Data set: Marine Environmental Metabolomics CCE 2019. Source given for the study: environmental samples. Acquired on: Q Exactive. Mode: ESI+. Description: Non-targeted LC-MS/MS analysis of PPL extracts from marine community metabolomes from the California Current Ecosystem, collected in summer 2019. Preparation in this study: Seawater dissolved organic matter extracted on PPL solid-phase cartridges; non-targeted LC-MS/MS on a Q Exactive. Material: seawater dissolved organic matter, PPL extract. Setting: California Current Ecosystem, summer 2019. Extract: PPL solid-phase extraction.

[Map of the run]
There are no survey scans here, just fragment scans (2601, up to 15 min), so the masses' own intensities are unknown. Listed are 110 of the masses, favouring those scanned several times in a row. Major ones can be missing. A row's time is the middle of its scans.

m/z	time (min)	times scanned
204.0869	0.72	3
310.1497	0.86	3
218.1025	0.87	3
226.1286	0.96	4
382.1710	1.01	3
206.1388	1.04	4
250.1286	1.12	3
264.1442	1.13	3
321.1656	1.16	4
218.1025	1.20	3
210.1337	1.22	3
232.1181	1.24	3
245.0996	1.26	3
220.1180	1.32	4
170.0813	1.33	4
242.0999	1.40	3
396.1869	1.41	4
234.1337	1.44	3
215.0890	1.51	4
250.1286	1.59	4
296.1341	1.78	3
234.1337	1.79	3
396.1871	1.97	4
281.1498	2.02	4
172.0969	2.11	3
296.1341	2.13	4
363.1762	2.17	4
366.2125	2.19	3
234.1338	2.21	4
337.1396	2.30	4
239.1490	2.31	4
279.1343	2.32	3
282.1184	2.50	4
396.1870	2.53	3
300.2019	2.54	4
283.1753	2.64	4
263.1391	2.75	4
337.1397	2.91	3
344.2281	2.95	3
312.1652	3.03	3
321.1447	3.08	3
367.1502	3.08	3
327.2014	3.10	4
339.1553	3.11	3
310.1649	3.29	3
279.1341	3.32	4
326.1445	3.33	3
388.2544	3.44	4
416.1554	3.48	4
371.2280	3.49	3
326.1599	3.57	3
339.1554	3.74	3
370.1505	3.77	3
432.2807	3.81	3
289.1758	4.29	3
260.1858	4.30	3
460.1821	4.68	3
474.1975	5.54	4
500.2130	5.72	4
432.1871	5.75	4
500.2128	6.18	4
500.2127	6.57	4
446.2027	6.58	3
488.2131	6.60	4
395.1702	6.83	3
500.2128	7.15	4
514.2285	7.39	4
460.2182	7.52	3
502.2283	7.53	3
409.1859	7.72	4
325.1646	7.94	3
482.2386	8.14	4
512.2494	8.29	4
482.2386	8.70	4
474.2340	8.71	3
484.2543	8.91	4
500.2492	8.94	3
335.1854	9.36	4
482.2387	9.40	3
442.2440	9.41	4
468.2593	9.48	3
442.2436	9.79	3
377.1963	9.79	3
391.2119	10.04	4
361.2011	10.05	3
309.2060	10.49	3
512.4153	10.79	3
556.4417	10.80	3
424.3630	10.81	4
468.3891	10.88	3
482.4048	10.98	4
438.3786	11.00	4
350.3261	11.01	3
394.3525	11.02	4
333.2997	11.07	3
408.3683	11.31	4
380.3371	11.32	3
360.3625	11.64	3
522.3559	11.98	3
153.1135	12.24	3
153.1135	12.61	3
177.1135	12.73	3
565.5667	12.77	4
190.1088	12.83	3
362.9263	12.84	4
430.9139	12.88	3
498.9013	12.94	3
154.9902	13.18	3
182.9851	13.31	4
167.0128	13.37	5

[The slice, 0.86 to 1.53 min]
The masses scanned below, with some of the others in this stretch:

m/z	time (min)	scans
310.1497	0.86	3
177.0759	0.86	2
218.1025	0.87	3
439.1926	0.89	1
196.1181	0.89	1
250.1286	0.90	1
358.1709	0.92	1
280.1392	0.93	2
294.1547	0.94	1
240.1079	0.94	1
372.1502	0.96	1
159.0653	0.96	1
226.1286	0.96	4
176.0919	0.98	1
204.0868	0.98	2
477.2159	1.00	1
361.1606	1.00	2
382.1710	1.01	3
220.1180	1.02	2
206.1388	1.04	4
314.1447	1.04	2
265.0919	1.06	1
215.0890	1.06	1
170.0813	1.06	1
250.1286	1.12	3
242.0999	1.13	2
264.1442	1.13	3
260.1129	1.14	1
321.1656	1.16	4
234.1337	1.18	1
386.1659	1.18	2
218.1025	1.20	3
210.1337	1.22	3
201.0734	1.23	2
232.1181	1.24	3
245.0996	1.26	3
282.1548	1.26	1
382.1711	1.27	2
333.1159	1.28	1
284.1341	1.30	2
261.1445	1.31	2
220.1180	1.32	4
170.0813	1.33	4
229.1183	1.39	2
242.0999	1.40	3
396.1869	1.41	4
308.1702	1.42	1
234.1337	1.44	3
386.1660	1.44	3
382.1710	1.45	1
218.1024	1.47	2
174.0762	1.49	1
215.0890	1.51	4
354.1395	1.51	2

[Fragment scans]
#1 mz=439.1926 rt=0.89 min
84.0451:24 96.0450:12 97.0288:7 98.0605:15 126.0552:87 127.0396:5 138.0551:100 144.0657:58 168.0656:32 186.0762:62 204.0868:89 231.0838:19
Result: Tentatively alpha-GalNpAc-(1->3)-GalpNAc-OMe, COC1OC(CO)C(O)C(OC2OC(CO)C(O)C(O)C2NC(C)=O)C1NC(C)=O or a related isomer (C17H30N2O11, [M+H]+). Confidence 0.52. Likely class: Organooxygen compounds.
Peak formulas, by exact mass: 84.0451 C4H6NO+; 96.0450 C5H6NO+; 97.0288 C5H5O2+; 98.0605 C5H8NO+; 126.0552 C6H8NO2+; 127.0396 C6H7O3+; 138.0551 C7H8NO2+; 144.0657 C6H10NO3+; 168.0656 C8H10NO3+; 186.0762 C8H12NO4+; 204.0868 C8H14NO5+
Candidates for C17H30N2O11 [M+H]+, with the chance of each: alpha-GalNpAc-(1->3)-GalpNAc-OMe, COC1OC(CO)C(O)C(OC2OC(CO)C(O)C(O)C2NC(C)=O)C1NC(C)=O, p=6%; COC1OC(CO)C(OC2OC(CO)C(O)C(O)C2NC(C)=O)C(O)C1NC(C)=O, p=6%; something else, p=88%

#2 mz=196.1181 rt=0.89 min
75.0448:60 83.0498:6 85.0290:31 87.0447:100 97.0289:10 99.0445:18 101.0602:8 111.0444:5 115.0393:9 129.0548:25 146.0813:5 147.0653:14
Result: Composition C7H18NO5+; not identified further. Confidence 1.00.
Peak formulas, by exact mass: 75.0448 C3H7O2+; 83.0498 C5H7O+; 85.0290 C4H5O2+; 87.0447 C4H7O2+; 97.0289 C5H5O2+; 99.0445 C5H7O2+; 101.0602 C5H9O2+; 111.0444 C6H7O2+; 115.0393 C5H7O3+; 129.0548 C6H9O3+; 147.0653 C6H11O4+

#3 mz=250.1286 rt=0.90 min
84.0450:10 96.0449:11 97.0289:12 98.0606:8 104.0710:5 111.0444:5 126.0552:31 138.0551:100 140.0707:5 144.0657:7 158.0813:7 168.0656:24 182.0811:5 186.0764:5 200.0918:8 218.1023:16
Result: Tentatively COC1OC(CO)C(OC)C(O)C1NC(C)=O or a related isomer (C10H19NO6, [M+H]+). Confidence 0.50. Likely class: Organooxygen compounds.
Peak formulas, by exact mass: 84.0450 C4H6NO+; 96.0449 C5H6NO+; 97.0289 C5H5O2+; 98.0606 C5H8NO+; 104.0710 C4H10NO2+; 111.0444 C6H7O2+; 126.0552 C6H8NO2+; 138.0551 C7H8NO2+; 140.0707 C7H10NO2+; 144.0657 C6H10NO3+; 158.0813 C7H12NO3+ (loss of C3H8O3); 168.0656 C8H10NO3+; 182.0811 C9H12NO3+; 186.0764 C8H12NO4+; 200.0918 C9H14NO4+; 218.1023 C9H16NO5+ (loss of CH4O)

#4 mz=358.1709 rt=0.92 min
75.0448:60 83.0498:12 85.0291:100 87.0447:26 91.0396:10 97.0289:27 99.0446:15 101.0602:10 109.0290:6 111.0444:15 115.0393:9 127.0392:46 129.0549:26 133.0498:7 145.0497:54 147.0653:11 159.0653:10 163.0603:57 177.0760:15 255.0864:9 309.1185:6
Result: Ion C13H28NO10+, likely [M+NH4]+ of C13H24O10; structure open. Confidence 1.00.
Peak formulas, by exact mass: 75.0448 C3H7O2+; 83.0498 C5H7O+; 85.0291 C4H5O2+; 87.0447 C4H7O2+; 91.0396 C3H7O3+; 97.0289 C5H5O2+; 99.0446 C5H7O2+; 101.0602 C5H9O2+; 109.0290 C6H5O2+; 111.0444 C6H7O2+; 115.0393 C5H7O3+; 127.0392 C6H7O3+; 129.0549 C6H9O3+; 133.0498 C5H9O4+; 145.0497 C6H9O4+; 147.0653 C6H11O4+; 159.0653 C7H11O4+; 163.0603 C6H11O5+; 177.0760 C7H13O5+; 255.0864 C12H15O6+; 309.1185 C12H21O9+

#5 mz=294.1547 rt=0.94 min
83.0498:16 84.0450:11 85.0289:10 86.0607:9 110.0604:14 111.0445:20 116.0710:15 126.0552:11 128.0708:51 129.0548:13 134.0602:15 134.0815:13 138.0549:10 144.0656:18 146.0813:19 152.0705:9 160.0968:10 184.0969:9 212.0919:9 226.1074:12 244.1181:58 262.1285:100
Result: Ion C12H24NO7+, likely [M+H]+ of C12H23NO7; structure open. Confidence 0.97.
Peak formulas, by exact mass: 83.0498 C5H7O+; 84.0450 C4H6NO+; 85.0289 C4H5O2+; 86.0607 C4H8NO+; 110.0604 C6H8NO+; 111.0445 C6H7O2+; 116.0710 C5H10NO2+; 126.0552 C6H8NO2+; 128.0708 C6H10NO2+; 129.0548 C6H9O3+; 134.0602 C8H8NO+; 134.0815 C5H12NO3+; 138.0549 C7H8NO2+; 144.0656 C6H10NO3+; 146.0813 C6H12NO3+; 152.0705 C8H10NO2+; 160.0968 C7H14NO3+; 184.0969 C9H14NO3+; 212.0919 C10H14NO4+; 226.1074 C11H16NO4+; 244.1181 C11H18NO5+; 262.1285 C11H20NO6+ (loss of CH4O)

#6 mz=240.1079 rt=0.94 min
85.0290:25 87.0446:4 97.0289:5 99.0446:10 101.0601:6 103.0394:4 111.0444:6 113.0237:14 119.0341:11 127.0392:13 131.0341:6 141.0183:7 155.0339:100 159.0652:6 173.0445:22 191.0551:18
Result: Ion C8H18NO7+, likely [M+NH4]+ of C8H14O7; structure open. Confidence 0.99.
Peak formulas, by exact mass: 85.0290 C4H5O2+; 87.0446 C4H7O2+; 97.0289 C5H5O2+; 99.0446 C5H7O2+; 101.0601 C5H9O2+; 103.0394 C4H7O3+; 111.0444 C6H7O2+; 113.0237 C5H5O3+; 119.0341 C4H7O4+; 127.0392 C6H7O3+; 131.0341 C5H7O4+; 141.0183 C6H5O4+; 155.0339 C7H7O4+; 159.0652 C7H11O4+; 173.0445 C7H9O5+; 191.0551 C7H11O6+

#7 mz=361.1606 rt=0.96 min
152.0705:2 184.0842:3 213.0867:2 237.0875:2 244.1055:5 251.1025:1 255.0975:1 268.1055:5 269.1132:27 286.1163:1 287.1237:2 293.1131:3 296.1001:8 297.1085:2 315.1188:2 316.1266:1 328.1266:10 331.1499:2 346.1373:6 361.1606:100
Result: Ion C15H25N2O8+, likely [M+H]+ of C15H24N2O8; structure open. Confidence 0.97. Likely class: Carboxylic acids and derivatives.
Peak formulas, by exact mass: 152.0705 C8H10NO2+; 184.0842 C8H12N2O3+•; 213.0867 C9H13N2O4+; 244.1055 C10H16N2O5+•; 251.1025 C12H15N2O4+; 255.0975 C11H15N2O5+; 268.1055 C12H16N2O5+•; 269.1132 C12H17N2O5+ (loss of C3H8O3); 287.1237 C12H19N2O6+ (loss of C3H6O2); 293.1131 C14H17N2O5+; 296.1001 C13H16N2O6+•; 297.1085 C13H17N2O6+; 315.1188 C13H19N2O7+ (loss of C2H6O); 328.1266 C14H20N2O7+•; 331.1499 C14H23N2O7+ (loss of CH2O); 346.1373 C14H22N2O8+•; 361.1606 C15H25N2O8+ (precursor)

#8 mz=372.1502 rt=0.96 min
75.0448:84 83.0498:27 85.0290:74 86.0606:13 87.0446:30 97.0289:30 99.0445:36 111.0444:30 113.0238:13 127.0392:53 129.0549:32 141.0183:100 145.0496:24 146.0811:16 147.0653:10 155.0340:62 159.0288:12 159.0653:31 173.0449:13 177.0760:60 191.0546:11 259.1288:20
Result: Tentatively COC1OC(C(=O)O)C(OC2OC(C)C(O)C(O)C2O)C(O)C1O or a related isomer (C13H22O11, [M+NH4]+). Confidence 0.51. Likely class: Organooxygen compounds.
Peak formulas, by exact mass: 75.0448 C3H7O2+; 83.0498 C5H7O+; 85.0290 C4H5O2+; 87.0446 C4H7O2+; 97.0289 C5H5O2+; 99.0445 C5H7O2+; 111.0444 C6H7O2+; 113.0238 C5H5O3+; 127.0392 C6H7O3+; 129.0549 C6H9O3+; 141.0183 C6H5O4+; 145.0496 C6H9O4+; 147.0653 C6H11O4+; 155.0340 C7H7O4+; 159.0288 C6H7O5+; 159.0653 C7H11O4+; 173.0449 C7H9O5+; 177.0760 C7H13O5+; 191.0546 C7H11O6+

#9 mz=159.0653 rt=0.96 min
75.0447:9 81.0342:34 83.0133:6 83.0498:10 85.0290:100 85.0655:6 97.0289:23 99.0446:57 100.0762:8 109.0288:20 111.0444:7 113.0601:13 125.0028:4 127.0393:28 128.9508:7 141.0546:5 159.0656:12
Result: Composition C7H11O4+; not identified further. Possibly formed in the source. Confidence 1.00.
Peak formulas, by exact mass: 75.0447 C3H7O2+ (loss of C4H4O2); 81.0342 C5H5O+ (loss of C2H6O3); 83.0133 C4H3O2+ (loss of C3H8O2); 83.0498 C5H7O+ (loss of C2H4O3); 85.0290 C4H5O2+ (loss of C3H6O2); 85.0655 C5H9O+ (loss of C2H2O3); 97.0289 C5H5O2+ (loss of C2H6O2); 99.0446 C5H7O2+ (loss of C2H4O2); 109.0288 C6H5O2+; 111.0444 C6H7O2+ (loss of CH4O2); 113.0601 C6H9O2+ (loss of CH2O2); 127.0393 C6H7O3+ (loss of CH4O); 141.0546 C7H9O3+ (loss of H2O); 159.0656 C7H11O4+ (precursor)

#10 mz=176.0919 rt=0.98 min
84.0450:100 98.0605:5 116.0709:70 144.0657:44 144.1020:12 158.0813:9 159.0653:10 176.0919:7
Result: [M+H]+ of C7H13NO4; best candidate, uncertain: dimethyl 2-aminopentanedioate, COC(=O)CCC(N)C(=O)OC. Confidence 0.70.
Peak formulas, by exact mass: 84.0450 C4H6NO+ (loss of C3H8O3); 98.0605 C5H8NO+ (loss of C2H6O3); 116.0709 C5H10NO2+ (loss of C2H4O2); 144.0657 C6H10NO3+ (loss of CH4O); 158.0813 C7H12NO3+ (loss of H2O); 159.0653 C7H11O4+ (loss of NH3); 176.0919 C7H14NO4+ (precursor)
Candidates for C7H13NO4 [M+H]+, with the chance of each: dimethyl 2-aminopentanedioate, COC(=O)CCC(N)C(=O)OC, p=70%; something else, p=30%

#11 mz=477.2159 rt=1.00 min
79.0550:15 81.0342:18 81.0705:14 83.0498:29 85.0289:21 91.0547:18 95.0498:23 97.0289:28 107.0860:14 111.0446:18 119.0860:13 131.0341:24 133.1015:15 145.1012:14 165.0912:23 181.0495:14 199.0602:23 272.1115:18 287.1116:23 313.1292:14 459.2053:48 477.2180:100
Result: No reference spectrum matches. Tentative formulas, best first: C23H33N4O5S+ 0.26. Losses from the precursor: H2O to 459.2053. Low-mass fragments fit 145.1012 C11H13+, 133.1015 C10H13+, 131.0341 C5H7O4+, 119.0860 C9H11+, 111.0446 C6H7O2+, 107.0860 C8H11+, 97.0289 C5H5O2+, 95.0498 C6H7O+, 91.0547 C7H7+, 85.0289 C4H5O2+, 83.0498 C5H7O+, 81.0705 C6H9+, 81.0342 C5H5O+, 79.0550 C6H7+.

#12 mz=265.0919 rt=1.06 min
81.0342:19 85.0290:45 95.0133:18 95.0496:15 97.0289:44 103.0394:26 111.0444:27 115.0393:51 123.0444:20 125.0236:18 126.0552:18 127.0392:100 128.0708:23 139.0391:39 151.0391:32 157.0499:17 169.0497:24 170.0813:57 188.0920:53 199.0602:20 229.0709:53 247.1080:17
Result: Composition C10H17O8+; not identified further. Confidence 1.00.
Peak formulas, by exact mass: 81.0342 C5H5O+; 85.0290 C4H5O2+; 95.0133 C5H3O2+; 95.0496 C6H7O+; 97.0289 C5H5O2+; 103.0394 C4H7O3+; 111.0444 C6H7O2+; 115.0393 C5H7O3+; 123.0444 C7H7O2+; 125.0236 C6H5O3+; 127.0392 C6H7O3+; 139.0391 C7H7O3+; 151.0391 C8H7O3+; 157.0499 C7H9O4+; 169.0497 C8H9O4+; 199.0602 C9H11O5+; 229.0709 C10H13O6+ (loss of 2 H2O)

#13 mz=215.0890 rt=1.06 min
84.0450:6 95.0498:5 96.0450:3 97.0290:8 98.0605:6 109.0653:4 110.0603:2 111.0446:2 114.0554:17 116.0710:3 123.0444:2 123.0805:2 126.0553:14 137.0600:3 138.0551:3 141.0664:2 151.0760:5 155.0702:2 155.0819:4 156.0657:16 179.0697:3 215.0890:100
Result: Ion formula probably C8H16NaO5+. A better scan would help confirm this.

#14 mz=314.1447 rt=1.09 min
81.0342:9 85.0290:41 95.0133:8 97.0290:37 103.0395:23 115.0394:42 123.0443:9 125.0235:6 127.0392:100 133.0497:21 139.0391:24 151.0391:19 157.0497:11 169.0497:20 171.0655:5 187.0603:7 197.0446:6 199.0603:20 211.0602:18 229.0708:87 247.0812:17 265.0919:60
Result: Tentatively COC(=O)C1(OC)CC(O)C(O)C(C(O)C(O)CO)O1 or a related isomer (C11H20O9, [M+NH4]+). Confidence 0.50.
Peak formulas, by exact mass: 81.0342 C5H5O+; 85.0290 C4H5O2+; 95.0133 C5H3O2+; 97.0290 C5H5O2+; 103.0395 C4H7O3+; 115.0394 C5H7O3+; 123.0443 C7H7O2+; 125.0235 C6H5O3+; 127.0392 C6H7O3+; 133.0497 C5H9O4+; 139.0391 C7H7O3+; 151.0391 C8H7O3+; 157.0497 C7H9O4+; 169.0497 C8H9O4+; 171.0655 C8H11O4+; 187.0603 C8H11O5+; 197.0446 C9H9O5+; 199.0603 C9H11O5+; 211.0602 C10H11O5+; 229.0708 C10H13O6+; 247.0812 C10H15O7+; 265.0919 C10H17O8+
Candidates for C11H20O9 [M+NH4]+, with the chance of each: COC(=O)C1(OC)CC(O)C(O)C(C(O)C(O)CO)O1, p=20%; something else, p=80%

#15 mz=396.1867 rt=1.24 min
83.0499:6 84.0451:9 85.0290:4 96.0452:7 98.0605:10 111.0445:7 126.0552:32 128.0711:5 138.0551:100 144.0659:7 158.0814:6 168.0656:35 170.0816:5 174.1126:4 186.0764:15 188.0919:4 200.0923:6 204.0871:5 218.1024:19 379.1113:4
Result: Tentatively COC1OC(C)C(OC2OC(CO)C(O)C(OC)C2NC(C)=O)C(O)C1O or a related isomer (C16H29NO10, [M+H]+). Confidence 0.51. Likely class: Organooxygen compounds.
Peak formulas, by exact mass: 83.0499 C5H7O+; 84.0451 C4H6NO+; 85.0290 C4H5O2+; 96.0452 C5H6NO+; 98.0605 C5H8NO+; 111.0445 C6H7O2+; 126.0552 C6H8NO2+; 128.0711 C6H10NO2+; 138.0551 C7H8NO2+; 144.0659 C6H10NO3+; 158.0814 C7H12NO3+; 168.0656 C8H10NO3+; 170.0816 C8H12NO3+; 174.1126 C8H16NO3+; 186.0764 C8H12NO4+; 188.0919 C8H14NO4+; 200.0923 C9H14NO4+; 204.0871 C8H14NO5+; 218.1024 C9H16NO5+

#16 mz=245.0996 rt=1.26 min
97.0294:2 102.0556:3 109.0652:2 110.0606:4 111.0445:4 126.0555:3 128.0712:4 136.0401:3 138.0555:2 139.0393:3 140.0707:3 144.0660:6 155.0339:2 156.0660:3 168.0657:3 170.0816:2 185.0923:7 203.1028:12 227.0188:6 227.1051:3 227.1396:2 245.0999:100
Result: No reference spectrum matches. No formula scored well. Low-mass fragments fit 170.0816 C8H12NO3+, 168.0657 C8H10NO3+, 140.0707 C7H10NO2+, 138.0555 C7H8NO2+, 128.0712 C6H10NO2+, 126.0555 C6H8NO2+, 110.0606 C6H8NO+, 109.0652 C7H9O+, 102.0556 C4H8NO2+.

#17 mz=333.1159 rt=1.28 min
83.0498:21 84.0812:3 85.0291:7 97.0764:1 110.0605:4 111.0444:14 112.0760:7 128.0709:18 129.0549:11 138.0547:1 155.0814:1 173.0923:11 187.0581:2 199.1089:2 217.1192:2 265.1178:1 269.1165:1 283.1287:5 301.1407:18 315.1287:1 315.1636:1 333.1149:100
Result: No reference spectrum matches. No formula scored well. Losses from the precursor: C6H10O4 to 187.0581. Low-mass fragments fit 173.0923 C7H13N2O3+, 129.0549 C6H9O3+, 128.0709 C6H10NO2+, 112.0760 C6H10NO+, 111.0444 C6H7O2+, 110.0605 C6H8NO+, 97.0764 C5H9N2+, 85.0291 C4H5O2+, 84.0812 C5H10N+, 83.0498 C5H7O+.

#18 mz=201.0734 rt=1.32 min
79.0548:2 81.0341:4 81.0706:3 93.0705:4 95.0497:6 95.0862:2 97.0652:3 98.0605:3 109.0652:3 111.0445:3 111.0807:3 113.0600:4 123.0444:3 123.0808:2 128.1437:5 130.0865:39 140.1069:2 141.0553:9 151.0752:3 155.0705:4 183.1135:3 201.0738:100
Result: Ion C7H14NaO5+, likely [M+Na]+ of C7H14O5; structure open.

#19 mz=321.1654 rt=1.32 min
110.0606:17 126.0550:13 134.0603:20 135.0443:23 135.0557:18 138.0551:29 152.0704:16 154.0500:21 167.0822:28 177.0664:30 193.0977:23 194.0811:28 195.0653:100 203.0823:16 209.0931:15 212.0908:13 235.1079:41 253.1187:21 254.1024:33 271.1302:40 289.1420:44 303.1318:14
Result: Ion C13H25N2O7+, likely [M+H]+ of C13H24N2O7; structure open. Confidence 0.90.
Peak formulas, by exact mass: 110.0606 C6H8NO+; 126.0550 C6H8NO2+; 134.0603 C8H8NO+; 135.0443 C8H7O2+; 135.0557 C7H7N2O+; 138.0551 C7H8NO2+; 152.0704 C8H10NO2+; 154.0500 C7H8NO3+; 167.0822 C8H11N2O2+; 193.0977 C10H13N2O2+; 194.0811 C10H12NO3+; 195.0653 C10H11O4+; 203.0823 C11H11N2O2+; 209.0931 C10H13N2O3+; 235.1079 C12H15N2O3+; 253.1187 C12H17N2O4+; 254.1024 C12H16NO5+; 271.1302 C12H19N2O5+; 303.1318 C13H21NO7+•

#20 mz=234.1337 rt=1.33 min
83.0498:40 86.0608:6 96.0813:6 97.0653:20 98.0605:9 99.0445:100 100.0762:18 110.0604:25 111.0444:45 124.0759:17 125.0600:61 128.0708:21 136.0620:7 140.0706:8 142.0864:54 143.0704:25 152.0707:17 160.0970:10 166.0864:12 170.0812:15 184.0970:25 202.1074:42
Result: Tentatively N-(4-hydroxy-2,5-dimethoxy-6-methyloxan-3-yl)acetamide, COC1OC(C)C(OC)C(O)C1NC(C)=O or a related isomer (C10H19NO5, [M+H]+). Confidence 0.51.
Peak formulas, by exact mass: 83.0498 C5H7O+; 86.0608 C4H8NO+; 96.0813 C6H10N+; 97.0653 C6H9O+; 98.0605 C5H8NO+; 99.0445 C5H7O2+; 100.0762 C5H10NO+; 110.0604 C6H8NO+; 111.0444 C6H7O2+; 124.0759 C7H10NO+; 125.0600 C7H9O2+; 128.0708 C6H10NO2+; 140.0706 C7H10NO2+; 142.0864 C7H12NO2+ (loss of C3H8O3); 143.0704 C7H11O3+ (loss of C3H9NO2); 152.0707 C8H10NO2+; 160.0970 C7H14NO3+ (loss of C3H6O2); 166.0864 C9H12NO2+; 170.0812 C8H12NO3+; 184.0970 C9H14NO3+; 202.1074 C9H16NO4+ (loss of CH4O)

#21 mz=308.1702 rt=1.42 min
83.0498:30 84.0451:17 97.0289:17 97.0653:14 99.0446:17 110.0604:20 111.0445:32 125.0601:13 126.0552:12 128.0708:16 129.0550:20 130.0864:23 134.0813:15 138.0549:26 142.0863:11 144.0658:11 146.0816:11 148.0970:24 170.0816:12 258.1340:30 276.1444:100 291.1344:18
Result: Ion C13H26NO7+, likely [M+H]+ of C13H25NO7; structure open. A better scan would help confirm this. Confidence 0.76.
Peak formulas, by exact mass: 83.0498 C5H7O+; 84.0451 C4H6NO+; 97.0289 C5H5O2+; 97.0653 C6H9O+; 99.0446 C5H7O2+; 110.0604 C6H8NO+; 111.0445 C6H7O2+; 125.0601 C7H9O2+; 126.0552 C6H8NO2+; 128.0708 C6H10NO2+; 129.0550 C6H9O3+; 130.0864 C6H12NO2+; 134.0813 C5H12NO3+; 138.0549 C7H8NO2+; 142.0863 C7H12NO2+; 144.0658 C6H10NO3+; 146.0816 C6H12NO3+; 148.0970 C6H14NO3+; 258.1340 C12H20NO5+; 276.1444 C12H22NO6+ (loss of CH4O)

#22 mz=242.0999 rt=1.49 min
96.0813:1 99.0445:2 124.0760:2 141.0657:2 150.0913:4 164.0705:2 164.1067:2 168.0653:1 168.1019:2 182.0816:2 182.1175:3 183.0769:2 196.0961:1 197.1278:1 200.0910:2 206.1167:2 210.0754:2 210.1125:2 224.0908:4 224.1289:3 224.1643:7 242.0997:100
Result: Composition C9H17NNaO5+; not identified further. Another ion of the same compound would help confirm this.

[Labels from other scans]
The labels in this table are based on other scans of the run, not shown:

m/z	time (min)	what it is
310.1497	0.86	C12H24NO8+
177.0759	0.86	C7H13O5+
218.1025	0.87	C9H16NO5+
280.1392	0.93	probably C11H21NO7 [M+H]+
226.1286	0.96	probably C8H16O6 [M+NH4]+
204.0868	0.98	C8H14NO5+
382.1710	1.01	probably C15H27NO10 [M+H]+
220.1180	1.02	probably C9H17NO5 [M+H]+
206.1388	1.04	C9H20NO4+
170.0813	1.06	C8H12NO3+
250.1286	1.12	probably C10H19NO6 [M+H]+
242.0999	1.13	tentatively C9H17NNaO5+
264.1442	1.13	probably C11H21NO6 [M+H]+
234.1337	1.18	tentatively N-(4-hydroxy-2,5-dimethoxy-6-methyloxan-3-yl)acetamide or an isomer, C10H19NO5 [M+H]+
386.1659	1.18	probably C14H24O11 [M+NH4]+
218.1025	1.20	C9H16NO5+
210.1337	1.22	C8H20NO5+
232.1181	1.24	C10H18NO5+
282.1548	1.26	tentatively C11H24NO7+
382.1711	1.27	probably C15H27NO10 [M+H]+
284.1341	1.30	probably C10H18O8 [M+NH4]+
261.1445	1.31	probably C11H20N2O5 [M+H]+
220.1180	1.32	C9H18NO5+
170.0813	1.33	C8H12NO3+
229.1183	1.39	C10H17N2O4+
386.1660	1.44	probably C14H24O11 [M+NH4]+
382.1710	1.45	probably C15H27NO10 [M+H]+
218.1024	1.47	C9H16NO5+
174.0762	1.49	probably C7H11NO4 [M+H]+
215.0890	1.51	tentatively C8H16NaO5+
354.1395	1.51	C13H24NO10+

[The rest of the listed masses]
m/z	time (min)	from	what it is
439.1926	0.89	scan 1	tentatively alpha-GalNpAc-(1->3)-GalpNAc-OMe or an isomer, C17H30N2O11 [M+H]+
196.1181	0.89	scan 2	C7H18NO5+
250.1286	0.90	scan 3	tentatively COC1OC(CO)C(OC)C(O)C1NC(C)=O or an isomer, C10H19NO6 [M+H]+
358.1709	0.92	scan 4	probably C13H24O10 [M+NH4]+
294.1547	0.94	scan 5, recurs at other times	probably C12H23NO7 [M+H]+ (perhaps background, or a peak's tail)
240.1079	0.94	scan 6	probably C8H14O7 [M+NH4]+
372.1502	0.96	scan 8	tentatively COC1OC(C(=O)O)C(OC2OC(C)C(O)C(O)C2O)C(O)C1O or an isomer, C13H22O11 [M+NH4]+
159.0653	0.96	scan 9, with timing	probably [M+H-NH3]+ of the molecule that gives 176.0919 (tentatively dimethyl 2-aminopentanedioate)
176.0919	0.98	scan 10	tentatively dimethyl 2-aminopentanedioate, C7H13NO4 [M+H]+
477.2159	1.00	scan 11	unlabelled
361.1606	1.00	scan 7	probably C15H24N2O8 [M+H]+
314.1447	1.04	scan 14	tentatively COC(=O)C1(OC)CC(O)C(O)C(C(O)C(O)CO)O1 or an isomer, C11H20O9 [M+NH4]+
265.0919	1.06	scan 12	C10H17O8+
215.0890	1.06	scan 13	tentatively C8H16NaO5+
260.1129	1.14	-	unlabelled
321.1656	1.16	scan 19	probably C13H24N2O7 [M+H]+
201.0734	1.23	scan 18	probably C7H14O5 [M+Na]+
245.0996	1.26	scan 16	unlabelled
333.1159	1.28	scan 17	unlabelled
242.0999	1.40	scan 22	probably C9H17NNaO5+
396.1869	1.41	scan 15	tentatively COC1OC(C)C(OC2OC(CO)C(O)C(OC)C2NC(C)=O)C(O)C1O or an isomer, C16H29NO10 [M+H]+
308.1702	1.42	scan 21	probably C13H25NO7 [M+H]+
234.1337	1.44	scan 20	tentatively N-(4-hydroxy-2,5-dimethoxy-6-methyloxan-3-yl)acetamide or an isomer, C10H19NO5 [M+H]+

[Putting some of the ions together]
- At 0.98 min, 2 masses probably come from one molecule, tentatively dimethyl 2-aminopentanedioate (C7H13NO4): 176.0919 [M+H]+ and 159.0653 [M+H-NH3]+.